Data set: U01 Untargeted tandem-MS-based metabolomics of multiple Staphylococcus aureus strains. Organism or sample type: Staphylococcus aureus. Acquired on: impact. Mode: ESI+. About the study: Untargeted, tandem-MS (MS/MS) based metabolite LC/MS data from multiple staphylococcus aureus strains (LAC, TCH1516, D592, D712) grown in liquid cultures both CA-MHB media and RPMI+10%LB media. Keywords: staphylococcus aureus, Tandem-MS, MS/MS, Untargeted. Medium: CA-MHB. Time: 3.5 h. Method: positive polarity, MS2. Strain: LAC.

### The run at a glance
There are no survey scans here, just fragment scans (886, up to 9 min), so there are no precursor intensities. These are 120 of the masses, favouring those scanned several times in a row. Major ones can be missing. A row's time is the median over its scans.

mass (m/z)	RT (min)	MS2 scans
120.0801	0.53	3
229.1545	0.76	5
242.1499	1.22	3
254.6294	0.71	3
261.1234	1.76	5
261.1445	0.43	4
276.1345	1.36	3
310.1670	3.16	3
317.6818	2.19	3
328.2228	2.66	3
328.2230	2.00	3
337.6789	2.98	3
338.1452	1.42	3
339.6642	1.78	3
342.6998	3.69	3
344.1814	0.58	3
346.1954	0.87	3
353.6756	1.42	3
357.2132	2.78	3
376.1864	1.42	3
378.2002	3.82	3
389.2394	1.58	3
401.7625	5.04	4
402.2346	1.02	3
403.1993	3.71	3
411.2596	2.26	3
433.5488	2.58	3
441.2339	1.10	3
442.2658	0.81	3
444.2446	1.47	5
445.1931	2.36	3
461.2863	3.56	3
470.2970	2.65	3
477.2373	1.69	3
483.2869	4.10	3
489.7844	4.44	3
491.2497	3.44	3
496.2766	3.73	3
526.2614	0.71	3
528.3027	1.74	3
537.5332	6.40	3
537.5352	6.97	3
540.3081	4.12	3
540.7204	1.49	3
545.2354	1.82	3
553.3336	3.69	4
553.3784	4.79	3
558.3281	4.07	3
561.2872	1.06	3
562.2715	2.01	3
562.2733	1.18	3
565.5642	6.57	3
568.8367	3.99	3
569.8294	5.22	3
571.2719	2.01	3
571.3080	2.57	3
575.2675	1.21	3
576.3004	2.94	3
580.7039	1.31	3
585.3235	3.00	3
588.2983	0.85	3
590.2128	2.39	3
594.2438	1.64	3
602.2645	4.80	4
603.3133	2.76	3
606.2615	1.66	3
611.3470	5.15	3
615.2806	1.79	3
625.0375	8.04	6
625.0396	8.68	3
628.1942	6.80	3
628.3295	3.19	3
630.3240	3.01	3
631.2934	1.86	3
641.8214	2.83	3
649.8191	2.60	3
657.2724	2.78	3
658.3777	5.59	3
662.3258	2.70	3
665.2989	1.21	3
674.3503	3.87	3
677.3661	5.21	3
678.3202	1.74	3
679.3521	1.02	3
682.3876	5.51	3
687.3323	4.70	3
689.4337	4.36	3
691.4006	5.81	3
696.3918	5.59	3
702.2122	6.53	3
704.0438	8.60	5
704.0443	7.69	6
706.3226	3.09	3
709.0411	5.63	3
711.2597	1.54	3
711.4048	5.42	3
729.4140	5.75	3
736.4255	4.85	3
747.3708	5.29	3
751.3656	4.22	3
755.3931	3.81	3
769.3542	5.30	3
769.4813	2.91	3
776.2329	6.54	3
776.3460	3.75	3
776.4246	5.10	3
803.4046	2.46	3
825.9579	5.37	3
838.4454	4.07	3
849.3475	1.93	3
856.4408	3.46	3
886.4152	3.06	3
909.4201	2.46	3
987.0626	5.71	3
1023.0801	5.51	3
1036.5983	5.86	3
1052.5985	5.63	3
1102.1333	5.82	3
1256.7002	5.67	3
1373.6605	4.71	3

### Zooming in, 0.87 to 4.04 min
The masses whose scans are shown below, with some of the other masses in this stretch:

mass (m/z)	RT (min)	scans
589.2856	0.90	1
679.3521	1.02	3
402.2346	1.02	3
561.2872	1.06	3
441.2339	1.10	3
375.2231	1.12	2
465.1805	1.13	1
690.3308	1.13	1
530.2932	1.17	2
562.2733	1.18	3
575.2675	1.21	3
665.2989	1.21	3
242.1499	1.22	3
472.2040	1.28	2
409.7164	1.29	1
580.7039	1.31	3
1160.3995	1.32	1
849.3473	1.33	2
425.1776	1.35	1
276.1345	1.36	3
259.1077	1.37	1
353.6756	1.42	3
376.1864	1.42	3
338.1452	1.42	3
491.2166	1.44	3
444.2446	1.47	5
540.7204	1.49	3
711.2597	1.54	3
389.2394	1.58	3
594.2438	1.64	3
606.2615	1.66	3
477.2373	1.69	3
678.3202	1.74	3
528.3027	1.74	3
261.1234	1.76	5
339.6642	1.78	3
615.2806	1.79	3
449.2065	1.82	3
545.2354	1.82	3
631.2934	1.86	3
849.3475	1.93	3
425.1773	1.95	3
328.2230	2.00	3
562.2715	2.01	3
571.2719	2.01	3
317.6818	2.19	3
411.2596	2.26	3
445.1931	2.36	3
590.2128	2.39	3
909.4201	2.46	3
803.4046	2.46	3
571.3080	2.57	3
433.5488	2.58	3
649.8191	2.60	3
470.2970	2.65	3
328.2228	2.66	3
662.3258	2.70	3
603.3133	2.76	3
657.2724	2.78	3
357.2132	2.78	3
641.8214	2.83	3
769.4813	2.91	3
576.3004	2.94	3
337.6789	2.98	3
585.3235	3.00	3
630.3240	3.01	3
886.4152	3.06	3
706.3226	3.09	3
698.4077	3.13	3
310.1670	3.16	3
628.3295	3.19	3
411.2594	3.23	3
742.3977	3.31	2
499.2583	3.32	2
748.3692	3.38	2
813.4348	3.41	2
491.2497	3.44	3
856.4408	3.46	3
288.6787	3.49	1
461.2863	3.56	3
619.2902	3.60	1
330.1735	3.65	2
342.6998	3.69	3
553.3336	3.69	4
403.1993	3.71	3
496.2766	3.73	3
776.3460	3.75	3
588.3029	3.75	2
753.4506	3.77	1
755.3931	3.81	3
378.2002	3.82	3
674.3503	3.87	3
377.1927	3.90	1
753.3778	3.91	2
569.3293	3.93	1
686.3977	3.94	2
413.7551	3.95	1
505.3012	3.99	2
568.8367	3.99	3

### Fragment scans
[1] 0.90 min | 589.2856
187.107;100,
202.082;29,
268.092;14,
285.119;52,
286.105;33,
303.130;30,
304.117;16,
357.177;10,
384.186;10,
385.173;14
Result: Tentative composition C24H41N6O11+. Estimated probability 0.55.
Peak formulas, by exact mass: 187.107 C8H15N2O3+ | 202.082 C7H12N3O4+ | 268.092 C11H14N3O5+ | 357.177 C15H25N4O6+ | 385.173 C21H25N2O5+

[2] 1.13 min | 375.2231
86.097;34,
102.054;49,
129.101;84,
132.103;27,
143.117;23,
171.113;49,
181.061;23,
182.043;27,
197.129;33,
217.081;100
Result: C16H31N4O6+; most likely C16H30N4O6 as [M+H]+. No structure assigned. Estimated probability 0.79.
Peak formulas, by exact mass: 86.097 C5H12N+ | 102.054 C4H8NO2+ | 129.101 C6H13N2O+ | 143.117 C7H15N2O+ | 171.113 C8H15N2O2+ | 181.061 C8H9N2O3+ | 217.081 C8H13N2O5+ (loss of C8H18N2O)

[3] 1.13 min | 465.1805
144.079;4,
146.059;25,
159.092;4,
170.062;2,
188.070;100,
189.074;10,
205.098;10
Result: Tentative composition C21H29N4O6S+. Estimated probability 0.61.
Peak formulas, by exact mass: 146.059 C9H8NO+ | 188.070 C11H10NO2+
Ranked candidates for C21H28N4O6S [M+H]+: CSCCC(NC(=O)C(N)CCC(=O)O)C(=O)NC(Cc1c[nH]c2ccccc12)C(=O)O: 0.15 | CSCCC(N)C(=O)NC(CCC(=O)O)C(=O)NC(Cc1c[nH]c2ccccc12)C(=O)O: 0.10 | other: 0.75

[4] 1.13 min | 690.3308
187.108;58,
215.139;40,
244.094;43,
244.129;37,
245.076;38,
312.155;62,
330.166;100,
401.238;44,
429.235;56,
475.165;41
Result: C28H48N7O13+; most likely C28H47N7O13 as [M+H]+. No structure assigned. Estimated probability 0.81.
Peak formulas, by exact mass: 187.108 C8H15N2O3+ | 215.139 C10H19N2O3+

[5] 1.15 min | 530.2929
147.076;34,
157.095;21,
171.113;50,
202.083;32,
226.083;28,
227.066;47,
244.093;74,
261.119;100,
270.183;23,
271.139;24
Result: [M+H]+ of C22H39N7O8; a weak lead is CCC(C)C(N)C(=O)NCC(=O)NC(C(=O)NC(CC(N)=O)C(=O)NC(CCC(N)=O)C(=O)O)C(C)C or something close to it. Estimated probability 0.51. Likely class: Polypeptides.
Peak formulas, by exact mass: 147.076 C5H11N2O3+ | 171.113 C8H15N2O2+ | 270.183 C18H24NO+
Ranked candidates for C22H39N7O8 [M+H]+: CCC(C)C(N)C(=O)NCC(=O)NC(C(=O)NC(CC(N)=O)C(=O)NC(CCC(N)=O)C(=O)O)C(C)C: 0.14 | CC(C)CC(N)C(=O)NCC(=O)NC(C(=O)NC(CC(N)=O)C(=O)NC(CCC(N)=O)C(=O)O)C(C)C (in silico): 0.03 | other: 0.83

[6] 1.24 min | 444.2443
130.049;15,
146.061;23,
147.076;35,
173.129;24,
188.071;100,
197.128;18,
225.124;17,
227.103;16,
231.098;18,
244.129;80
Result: Tentative composition C19H34N5O7+. Estimated probability 0.56.
Peak formulas, by exact mass: 130.049 C5H8NO3+ | 147.076 C5H11N2O3+ | 173.129 C8H17N2O2+ | 188.071 C11H10NO2+ | 197.128 C10H17N2O2+ | 227.103 C10H15N2O4+

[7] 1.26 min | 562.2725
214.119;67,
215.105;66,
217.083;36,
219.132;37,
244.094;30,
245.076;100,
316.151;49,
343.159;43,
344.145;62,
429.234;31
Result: C23H40N5O11+; most likely C23H39N5O11 as [M+H]+. No structure assigned. Estimated probability 0.78.
Peak formulas, by exact mass: 214.119 C9H16N3O3+ | 215.105 C14H15O2+ | 219.132 C9H19N2O4+ | 244.094 C14H14NO3+ | 245.076 C9H13N2O6+ | 316.151 C13H22N3O6+ | 344.145 C14H22N3O7+

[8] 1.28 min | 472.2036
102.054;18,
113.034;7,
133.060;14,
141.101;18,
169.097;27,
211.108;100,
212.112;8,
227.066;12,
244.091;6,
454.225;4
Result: Tentative composition C19H30N5O9+. Estimated probability 0.59.
Peak formulas, by exact mass: 102.054 C4H8NO2+ | 113.034 C4H5N2O2+ | 133.060 C4H9N2O3+ | 141.101 C7H13N2O+ | 169.097 C8H13N2O2+ | 211.108 C10H15N2O3+ | 227.066 C9H11N2O5+ | 244.091 C9H14N3O5+

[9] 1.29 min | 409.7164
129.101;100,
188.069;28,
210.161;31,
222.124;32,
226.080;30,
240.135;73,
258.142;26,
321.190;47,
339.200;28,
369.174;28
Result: Unknown.

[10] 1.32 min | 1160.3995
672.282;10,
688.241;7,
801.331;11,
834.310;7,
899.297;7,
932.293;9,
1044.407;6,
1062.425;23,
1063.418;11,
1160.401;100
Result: Neutral losses: H3PO4 to 1062.425.

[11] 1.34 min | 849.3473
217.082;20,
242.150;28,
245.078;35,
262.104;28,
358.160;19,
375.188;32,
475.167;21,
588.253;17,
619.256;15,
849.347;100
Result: Tentative composition C33H53N8O18+. Estimated probability 0.67.

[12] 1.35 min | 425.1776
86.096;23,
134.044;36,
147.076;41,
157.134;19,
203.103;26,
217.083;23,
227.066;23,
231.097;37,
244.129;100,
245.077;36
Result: Small ions: 157.134 C8H17N2O+, 86.096 C5H12N+.

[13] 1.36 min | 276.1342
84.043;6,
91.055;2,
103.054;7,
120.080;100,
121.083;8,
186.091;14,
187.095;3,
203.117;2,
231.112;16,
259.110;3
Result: [M+H]+ of C14H17N3O3; a weak lead is Cyclo(S-Phe-S-Gln), NC(=O)CCC1NC(=O)C(Cc2ccccc2)NC1=O or something close to it. Estimated probability 0.66. Likely class: Carboxylic acids and derivatives.
Peak formulas, by exact mass: 84.043 C4H6NO+ (loss of C10H12N2O2) | 103.054 C8H7+ (loss of C6H11N3O3) | 120.080 C8H10N+ (loss of C6H8N2O3) | 186.091 C12H12NO+ (loss of C2H6N2O2) | 231.112 C13H15N2O2+ (loss of CH3NO)

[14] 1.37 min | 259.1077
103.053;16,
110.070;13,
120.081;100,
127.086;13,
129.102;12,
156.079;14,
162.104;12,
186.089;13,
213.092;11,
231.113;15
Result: Elutes with scan 13, and together they fit one molecule, C14H17N3O3, as [M+H]+ there and [M+H-NH3]+ here. That would make the ion C14H15N2O3+.
Peak formulas, by exact mass: 103.053 C8H7+ (loss of C6H8N2O3) | 120.081 C8H10N+ (loss of C6H5NO3) | 127.086 C6H11N2O+ (loss of C8H4O2) | 156.079 C11H10N+ (loss of C3H5NO3) | 186.089 C12H12NO+ (loss of C2H3NO2) | 231.113 C13H15N2O2+ (loss of CO)

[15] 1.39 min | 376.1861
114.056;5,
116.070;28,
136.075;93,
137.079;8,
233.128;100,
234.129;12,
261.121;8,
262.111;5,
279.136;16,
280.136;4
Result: [M+H]+ of C19H25N3O5; a weak lead is Pro-Tyr-Pro, O=C(NC(Cc1ccc(O)cc1)C(=O)N1CCCC1C(=O)O)C1CCCN1 or something close to it. Estimated probability 0.64.
Peak formulas, by exact mass: 114.056 C5H8NO2+ | 116.070 C5H10NO2+ | 136.075 C8H10NO+ | 233.128 C13H17N2O2+ (loss of C6H9NO3) | 261.121 C14H17N2O3+ (loss of C5H9NO2)

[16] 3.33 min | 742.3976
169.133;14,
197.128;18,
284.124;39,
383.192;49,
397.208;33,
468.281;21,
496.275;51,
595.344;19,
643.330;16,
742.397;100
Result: [M+H]+ of C33H55N7O12; a weak lead is CCC(C)C(NC(=O)C(CCC(=O)O)NC(=O)CNC(=O)C1CCCN1C(=O)C(N)C(C)C)C(=O)NC(C(=O)NC(CCC(=O)O)C(=O)O)C(C)C or something close to it. Estimated probability 0.62.
Peak formulas, by exact mass: 169.133 C9H17N2O+ | 197.128 C10H17N2O2+ | 643.330 C28H47N6O11+ (loss of C5H9NO) | 742.397 precursor

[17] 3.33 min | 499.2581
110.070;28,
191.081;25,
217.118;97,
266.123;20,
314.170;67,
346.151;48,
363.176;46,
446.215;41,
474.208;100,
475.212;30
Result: Unassigned.

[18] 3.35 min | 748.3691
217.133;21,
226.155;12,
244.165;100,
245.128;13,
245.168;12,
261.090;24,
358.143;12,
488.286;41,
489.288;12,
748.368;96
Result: Likely CSCCC(NC(=O)C(N)CCC(=O)O)C(=O)N1CCCC1C(=O)NC(Cc1ccccc1)C(=O)N1CCCC1C(=O)NC(CCCCN)C(=O)O or a close isomer (C35H53N7O9S, [M+H]+). Estimated probability 0.77. Likely class: Polypeptides.
Peak formulas, by exact mass: 217.133 C13H17N2O+ | 244.165 C11H22N3O3+ | 245.128 C14H17N2O2+ | 748.368 precursor

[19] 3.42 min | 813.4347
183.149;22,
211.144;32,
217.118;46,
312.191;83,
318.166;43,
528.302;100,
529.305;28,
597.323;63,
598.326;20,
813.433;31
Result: C36H61N8O13+; most likely C36H60N8O13 as [M+H]+. No structure assigned. Estimated probability 0.81.
Peak formulas, by exact mass: 183.149 C10H19N2O+ | 211.144 C11H19N2O2+ | 813.433 precursor

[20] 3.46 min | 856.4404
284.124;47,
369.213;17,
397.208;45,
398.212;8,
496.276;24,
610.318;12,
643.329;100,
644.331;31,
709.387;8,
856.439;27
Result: C37H62N9O14+; most likely C37H61N9O14 as [M+H]+. No structure assigned. Estimated probability 0.85.
Ranked candidates for C37H61N9O14 [M+H]+: CCC(C)C(NC(=O)C(CCC(=O)O)NC(=O)CNC(=O)C1CCCN1C(=O)C(NC(=O)C(N)CC(N)=O)C(C)C)C(=O)NC(C(=O)NC(CCC(=O)O)C(=O)O)C(C)C (in silico): 0.07 | CC(C)CC(NC(=O)C(CCC(=O)O)NC(=O)CNC(=O)C1CCCN1C(=O)C(NC(=O)C(N)CC(N)=O)C(C)C)C(=O)NC(C(=O)NC(CCC(=O)O)C(=O)O)C(C)C (in silico): 0.04 | other: 0.89

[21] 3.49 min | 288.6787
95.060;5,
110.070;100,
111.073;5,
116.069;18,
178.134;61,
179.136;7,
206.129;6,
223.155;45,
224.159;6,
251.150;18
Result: Unknown.

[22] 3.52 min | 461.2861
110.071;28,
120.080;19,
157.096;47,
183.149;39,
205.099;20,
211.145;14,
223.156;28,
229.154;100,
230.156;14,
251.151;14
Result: Tentative formulas, best first: C22H41N2O8+ 0.17. Small ions: 120.080 C8H10N+.

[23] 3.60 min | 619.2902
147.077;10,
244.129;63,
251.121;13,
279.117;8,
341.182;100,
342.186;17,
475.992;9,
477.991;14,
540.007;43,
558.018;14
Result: C29H43N6O7S+; most likely C29H42N6O7S as [M+H]+. No structure assigned. Estimated probability 0.85. Likely class: Polypeptides.
Peak formulas, by exact mass: 147.077 C5H11N2O3+ | 244.129 C10H18N3O4+
Ranked candidates for C29H42N6O7S [M+H]+: CSCCC(N)C(=O)NC(Cc1ccccc1)C(=O)N1CCCC1C(=O)N1CCCC1C(=O)NC(CCC(N)=O)C(=O)O (in silico): 0.19 | other: 0.81

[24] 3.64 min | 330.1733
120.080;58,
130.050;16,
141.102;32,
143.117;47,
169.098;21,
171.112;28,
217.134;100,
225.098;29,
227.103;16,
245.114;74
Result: Small ions: 120.080 C8H10N+.

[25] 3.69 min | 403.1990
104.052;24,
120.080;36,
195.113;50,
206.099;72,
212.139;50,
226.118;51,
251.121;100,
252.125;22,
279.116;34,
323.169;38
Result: Small ions: 120.080 C8H10N+.

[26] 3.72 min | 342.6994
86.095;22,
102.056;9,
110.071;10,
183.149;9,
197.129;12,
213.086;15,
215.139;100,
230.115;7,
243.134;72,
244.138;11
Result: Small ions: 102.056 C4H8NO2+, 86.095 C5H12N+.

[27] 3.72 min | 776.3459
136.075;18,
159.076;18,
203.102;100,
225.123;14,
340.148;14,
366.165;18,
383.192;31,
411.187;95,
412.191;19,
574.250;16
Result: C35H50N7O13+; most likely C35H49N7O13 as [M+H]+. No structure assigned. Estimated probability 0.88.
Peak formulas, by exact mass: 136.075 C8H10NO+ | 159.076 C6H11N2O3+ | 225.123 C11H17N2O3+

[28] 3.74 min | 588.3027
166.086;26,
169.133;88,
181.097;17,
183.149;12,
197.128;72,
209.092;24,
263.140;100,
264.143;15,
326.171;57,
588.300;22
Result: Likely CC(C)C(NC(=O)C1CCCN1)C(=O)NC(CCC(=O)O)C(=O)N1CCCC1C(=O)NC(Cc1ccccc1)C(=O)O or a close isomer (C29H41N5O8, [M+H]+). Estimated probability 0.79.
Peak formulas, by exact mass: 166.086 C9H12NO2+ | 169.133 C9H17N2O+ | 181.097 C9H13N2O2+ | 183.149 C10H19N2O+ | 197.128 C10H17N2O2+ | 209.092 C10H13N2O3+ | 588.300 precursor

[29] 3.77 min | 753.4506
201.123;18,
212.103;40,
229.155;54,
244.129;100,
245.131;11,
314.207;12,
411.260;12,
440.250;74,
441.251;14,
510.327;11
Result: C35H61N8O10+; most likely C35H60N8O10 as [M+H]+. No structure assigned. Estimated probability 0.81.
Peak formulas, by exact mass: 201.123 C9H17N2O3+ | 212.103 C9H14N3O3+ | 229.155 C11H21N2O3+

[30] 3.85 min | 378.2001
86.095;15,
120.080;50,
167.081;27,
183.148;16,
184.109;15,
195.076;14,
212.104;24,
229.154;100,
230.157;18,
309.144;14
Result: Likely magnesium adduct ion: MgC18H30N2O5+. Estimated probability 0.60.

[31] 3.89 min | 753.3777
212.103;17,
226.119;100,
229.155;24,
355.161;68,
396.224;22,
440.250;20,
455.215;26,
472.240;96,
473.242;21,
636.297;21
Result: C33H53N8O12+; most likely C33H52N8O12 as [M+H]+. No structure assigned. Estimated probability 0.80.
Peak formulas, by exact mass: 226.119 C10H16N3O3+ | 229.155 C11H21N2O3+

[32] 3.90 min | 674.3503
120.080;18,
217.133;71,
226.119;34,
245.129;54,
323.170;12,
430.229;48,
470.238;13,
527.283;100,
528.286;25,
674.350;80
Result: Likely CC(C)C(NC(=O)C(CO)NC(=O)C(CCC(N)=O)NC(=O)C1CCCN1C(=O)C1CCCN1C(=O)C(N)Cc1ccccc1)C(=O)O or a close isomer (C32H47N7O9, [M+H]+). Estimated probability 0.74.
Peak formulas, by exact mass: 120.080 C8H10N+ | 217.133 C13H17N2O+ | 245.129 C14H17N2O2+ | 674.350 precursor

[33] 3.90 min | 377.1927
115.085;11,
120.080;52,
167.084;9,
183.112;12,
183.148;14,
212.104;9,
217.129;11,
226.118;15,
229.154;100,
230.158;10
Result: Small ions: 120.080 C8H10N+, 115.085 C5H11N2O+.

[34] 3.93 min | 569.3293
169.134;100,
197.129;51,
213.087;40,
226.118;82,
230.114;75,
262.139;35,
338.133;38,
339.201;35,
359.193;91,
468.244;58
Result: No confident match or formula.

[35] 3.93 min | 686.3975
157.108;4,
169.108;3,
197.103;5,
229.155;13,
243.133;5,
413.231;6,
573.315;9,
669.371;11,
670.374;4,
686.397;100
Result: [M+H]+ of C33H51N9O7; a weak lead is CCC(C)C(NC(=O)C1CCCN1C(=O)C(Cc1ccccc1)NC(=O)C1CCCN1C(=O)CNC(=O)C(N)CCCNC(=N)N)C(=O)O or something close to it. Estimated probability 0.64. Likely class: Polypeptides.
Peak formulas, by exact mass: 157.108 C6H13N4O+ | 169.108 C7H13N4O+ | 197.103 C8H13N4O2+ | 229.155 C11H21N2O3+ | 669.371 C33H49N8O7+ (loss of NH3) | 686.397 precursor

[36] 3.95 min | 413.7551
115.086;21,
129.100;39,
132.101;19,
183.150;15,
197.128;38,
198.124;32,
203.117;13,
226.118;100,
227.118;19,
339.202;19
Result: Small ions: 115.086 C5H11N2O+.

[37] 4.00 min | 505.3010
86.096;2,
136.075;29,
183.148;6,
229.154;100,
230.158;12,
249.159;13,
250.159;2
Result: [M+H]+ of C26H40N4O6; a weak lead is CCC(C)C(NC(=O)C1CCCN1C(=O)C(NC(=O)C(N)Cc1ccc(O)cc1)C(C)CC)C(=O)O or something close to it. Estimated probability 0.53.
Peak formulas, by exact mass: 136.075 C8H10NO+ | 183.148 C10H19N2O+ | 229.154 C11H21N2O3+ | 249.159 C14H21N2O2+
Ranked candidates for C26H40N4O6 [M+H]+: CCC(C)C(NC(=O)C1CCCN1C(=O)C(NC(=O)C(N)Cc1ccc(O)cc1)C(C)CC)C(=O)O: 0.38 | CCC(C)C(NC(=O)C1CCCN1C(=O)C(CC(C)C)NC(=O)C(N)Cc1ccc(O)cc1)C(=O)O (in silico): 0.03 | CCC(C)C(NC(=O)C(N)Cc1ccc(O)cc1)C(=O)N1CCCC1C(=O)NC(CC(C)C)C(=O)O (in silico): 0.03 | other: 0.56

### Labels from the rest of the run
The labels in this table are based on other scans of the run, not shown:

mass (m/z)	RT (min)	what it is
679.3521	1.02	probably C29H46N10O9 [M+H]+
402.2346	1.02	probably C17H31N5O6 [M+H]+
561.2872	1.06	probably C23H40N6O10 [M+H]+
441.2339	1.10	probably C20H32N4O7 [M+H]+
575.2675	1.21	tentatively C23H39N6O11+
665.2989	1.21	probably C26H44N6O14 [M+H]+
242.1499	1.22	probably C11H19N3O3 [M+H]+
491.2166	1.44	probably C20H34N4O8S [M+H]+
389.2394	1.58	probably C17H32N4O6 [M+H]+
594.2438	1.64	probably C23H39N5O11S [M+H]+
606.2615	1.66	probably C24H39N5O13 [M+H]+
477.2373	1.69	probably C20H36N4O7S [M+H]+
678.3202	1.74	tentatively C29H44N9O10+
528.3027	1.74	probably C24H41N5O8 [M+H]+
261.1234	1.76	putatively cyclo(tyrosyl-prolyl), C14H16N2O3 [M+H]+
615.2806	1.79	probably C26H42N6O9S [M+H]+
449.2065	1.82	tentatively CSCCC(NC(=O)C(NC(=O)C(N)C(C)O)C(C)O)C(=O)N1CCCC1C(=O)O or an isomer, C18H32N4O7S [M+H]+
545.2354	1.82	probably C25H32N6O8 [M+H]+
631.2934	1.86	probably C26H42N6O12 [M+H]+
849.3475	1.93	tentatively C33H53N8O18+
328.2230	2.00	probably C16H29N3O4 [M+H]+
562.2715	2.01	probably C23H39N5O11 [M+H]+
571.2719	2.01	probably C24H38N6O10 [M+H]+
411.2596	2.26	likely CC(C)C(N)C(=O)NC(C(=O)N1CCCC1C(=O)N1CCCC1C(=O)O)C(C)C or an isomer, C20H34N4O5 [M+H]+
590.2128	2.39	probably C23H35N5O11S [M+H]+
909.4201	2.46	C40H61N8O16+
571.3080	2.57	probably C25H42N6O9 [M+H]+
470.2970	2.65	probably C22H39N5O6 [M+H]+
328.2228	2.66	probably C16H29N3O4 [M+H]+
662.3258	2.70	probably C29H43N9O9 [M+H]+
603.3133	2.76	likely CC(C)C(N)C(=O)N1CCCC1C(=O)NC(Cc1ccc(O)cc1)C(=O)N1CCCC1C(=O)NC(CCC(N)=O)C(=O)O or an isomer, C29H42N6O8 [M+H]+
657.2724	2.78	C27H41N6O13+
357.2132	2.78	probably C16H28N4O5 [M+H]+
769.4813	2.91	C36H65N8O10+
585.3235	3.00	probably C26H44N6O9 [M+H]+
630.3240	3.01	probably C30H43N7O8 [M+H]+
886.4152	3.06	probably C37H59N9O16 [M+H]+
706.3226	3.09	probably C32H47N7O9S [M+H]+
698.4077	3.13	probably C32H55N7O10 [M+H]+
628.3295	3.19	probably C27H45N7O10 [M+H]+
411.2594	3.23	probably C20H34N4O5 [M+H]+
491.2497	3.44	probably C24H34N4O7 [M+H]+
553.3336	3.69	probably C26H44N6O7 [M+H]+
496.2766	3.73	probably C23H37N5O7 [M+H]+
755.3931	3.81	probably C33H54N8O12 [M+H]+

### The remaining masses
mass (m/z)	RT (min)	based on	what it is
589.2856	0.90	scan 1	tentatively C24H41N6O11+
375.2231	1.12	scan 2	probably C16H30N4O6 [M+H]+
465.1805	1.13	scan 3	tentatively C21H29N4O6S+
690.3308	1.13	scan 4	probably C28H47N7O13 [M+H]+
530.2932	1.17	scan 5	tentatively CCC(C)C(N)C(=O)NCC(=O)NC(C(=O)NC(CC(N)=O)C(=O)NC(CCC(N)=O)C(=O)O)C(C)C or an isomer, C22H39N7O8 [M+H]+
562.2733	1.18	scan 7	probably C23H39N5O11 [M+H]+
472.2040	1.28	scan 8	tentatively C19H30N5O9+
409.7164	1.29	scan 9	unknown
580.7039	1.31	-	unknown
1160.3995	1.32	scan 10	unknown
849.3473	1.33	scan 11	tentatively C33H53N8O18+
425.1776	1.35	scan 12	unknown
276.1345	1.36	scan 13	tentatively Cyclo(S-Phe-S-Gln) or an isomer, C14H17N3O3 [M+H]+
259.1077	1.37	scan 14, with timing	probably [M+H-NH3]+ of the molecule that gives 276.1345 (tentatively Cyclo(S-Phe-S-Gln) or an isomer)
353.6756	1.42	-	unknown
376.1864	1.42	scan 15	tentatively Pro-Tyr-Pro or an isomer, C19H25N3O5 [M+H]+
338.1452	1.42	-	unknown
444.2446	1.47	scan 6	tentatively C19H34N5O7+
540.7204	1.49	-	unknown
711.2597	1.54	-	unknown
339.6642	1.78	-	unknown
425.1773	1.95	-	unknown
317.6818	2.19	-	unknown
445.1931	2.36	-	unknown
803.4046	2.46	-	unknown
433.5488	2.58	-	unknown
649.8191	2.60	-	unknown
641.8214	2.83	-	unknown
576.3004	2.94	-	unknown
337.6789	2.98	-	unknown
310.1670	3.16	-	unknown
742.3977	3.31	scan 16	tentatively CCC(C)C(NC(=O)C(CCC(=O)O)NC(=O)CNC(=O)C1CCCN1C(=O)C(N)C(C)C)C(=O)NC(C(=O)NC(CCC(=O)O)C(=O)O)C(C)C or an isomer, C33H55N7O12 [M+H]+
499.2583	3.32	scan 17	unknown
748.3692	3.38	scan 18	likely CSCCC(NC(=O)C(N)CCC(=O)O)C(=O)N1CCCC1C(=O)NC(Cc1ccccc1)C(=O)N1CCCC1C(=O)NC(CCCCN)C(=O)O or an isomer, C35H53N7O9S [M+H]+
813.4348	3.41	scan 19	probably C36H60N8O13 [M+H]+
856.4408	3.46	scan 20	probably C37H61N9O14 [M+H]+
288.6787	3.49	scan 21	unknown
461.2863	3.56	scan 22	unknown
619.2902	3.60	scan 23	probably C29H42N6O7S [M+H]+
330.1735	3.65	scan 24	unknown
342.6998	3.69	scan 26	unknown
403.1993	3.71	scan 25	unknown
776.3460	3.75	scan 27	probably C35H49N7O13 [M+H]+
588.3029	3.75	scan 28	likely CC(C)C(NC(=O)C1CCCN1)C(=O)NC(CCC(=O)O)C(=O)N1CCCC1C(=O)NC(Cc1ccccc1)C(=O)O or an isomer, C29H41N5O8 [M+H]+
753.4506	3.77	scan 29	probably C35H60N8O10 [M+H]+
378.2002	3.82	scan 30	probably a magnesium adduct ion
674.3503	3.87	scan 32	likely CC(C)C(NC(=O)C(CO)NC(=O)C(CCC(N)=O)NC(=O)C1CCCN1C(=O)C1CCCN1C(=O)C(N)Cc1ccccc1)C(=O)O or an isomer, C32H47N7O9 [M+H]+
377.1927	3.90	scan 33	unknown
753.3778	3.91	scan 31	probably C33H52N8O12 [M+H]+
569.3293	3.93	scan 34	unknown
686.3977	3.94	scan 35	tentatively CCC(C)C(NC(=O)C1CCCN1C(=O)C(Cc1ccccc1)NC(=O)C1CCCN1C(=O)CNC(=O)C(N)CCCNC(=N)N)C(=O)O or an isomer, C33H51N9O7 [M+H]+
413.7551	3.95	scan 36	unknown
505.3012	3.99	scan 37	tentatively CCC(C)C(NC(=O)C1CCCN1C(=O)C(NC(=O)C(N)Cc1ccc(O)cc1)C(C)CC)C(=O)O or an isomer, C26H40N4O6 [M+H]+
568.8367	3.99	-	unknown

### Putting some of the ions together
- At 1.36 min, 2 masses probably come from one molecule, tentatively Cyclo(S-Phe-S-Gln) or an isomer (C14H17N3O3): 276.1345 [M+H]+ and 259.1077 [M+H-NH3]+.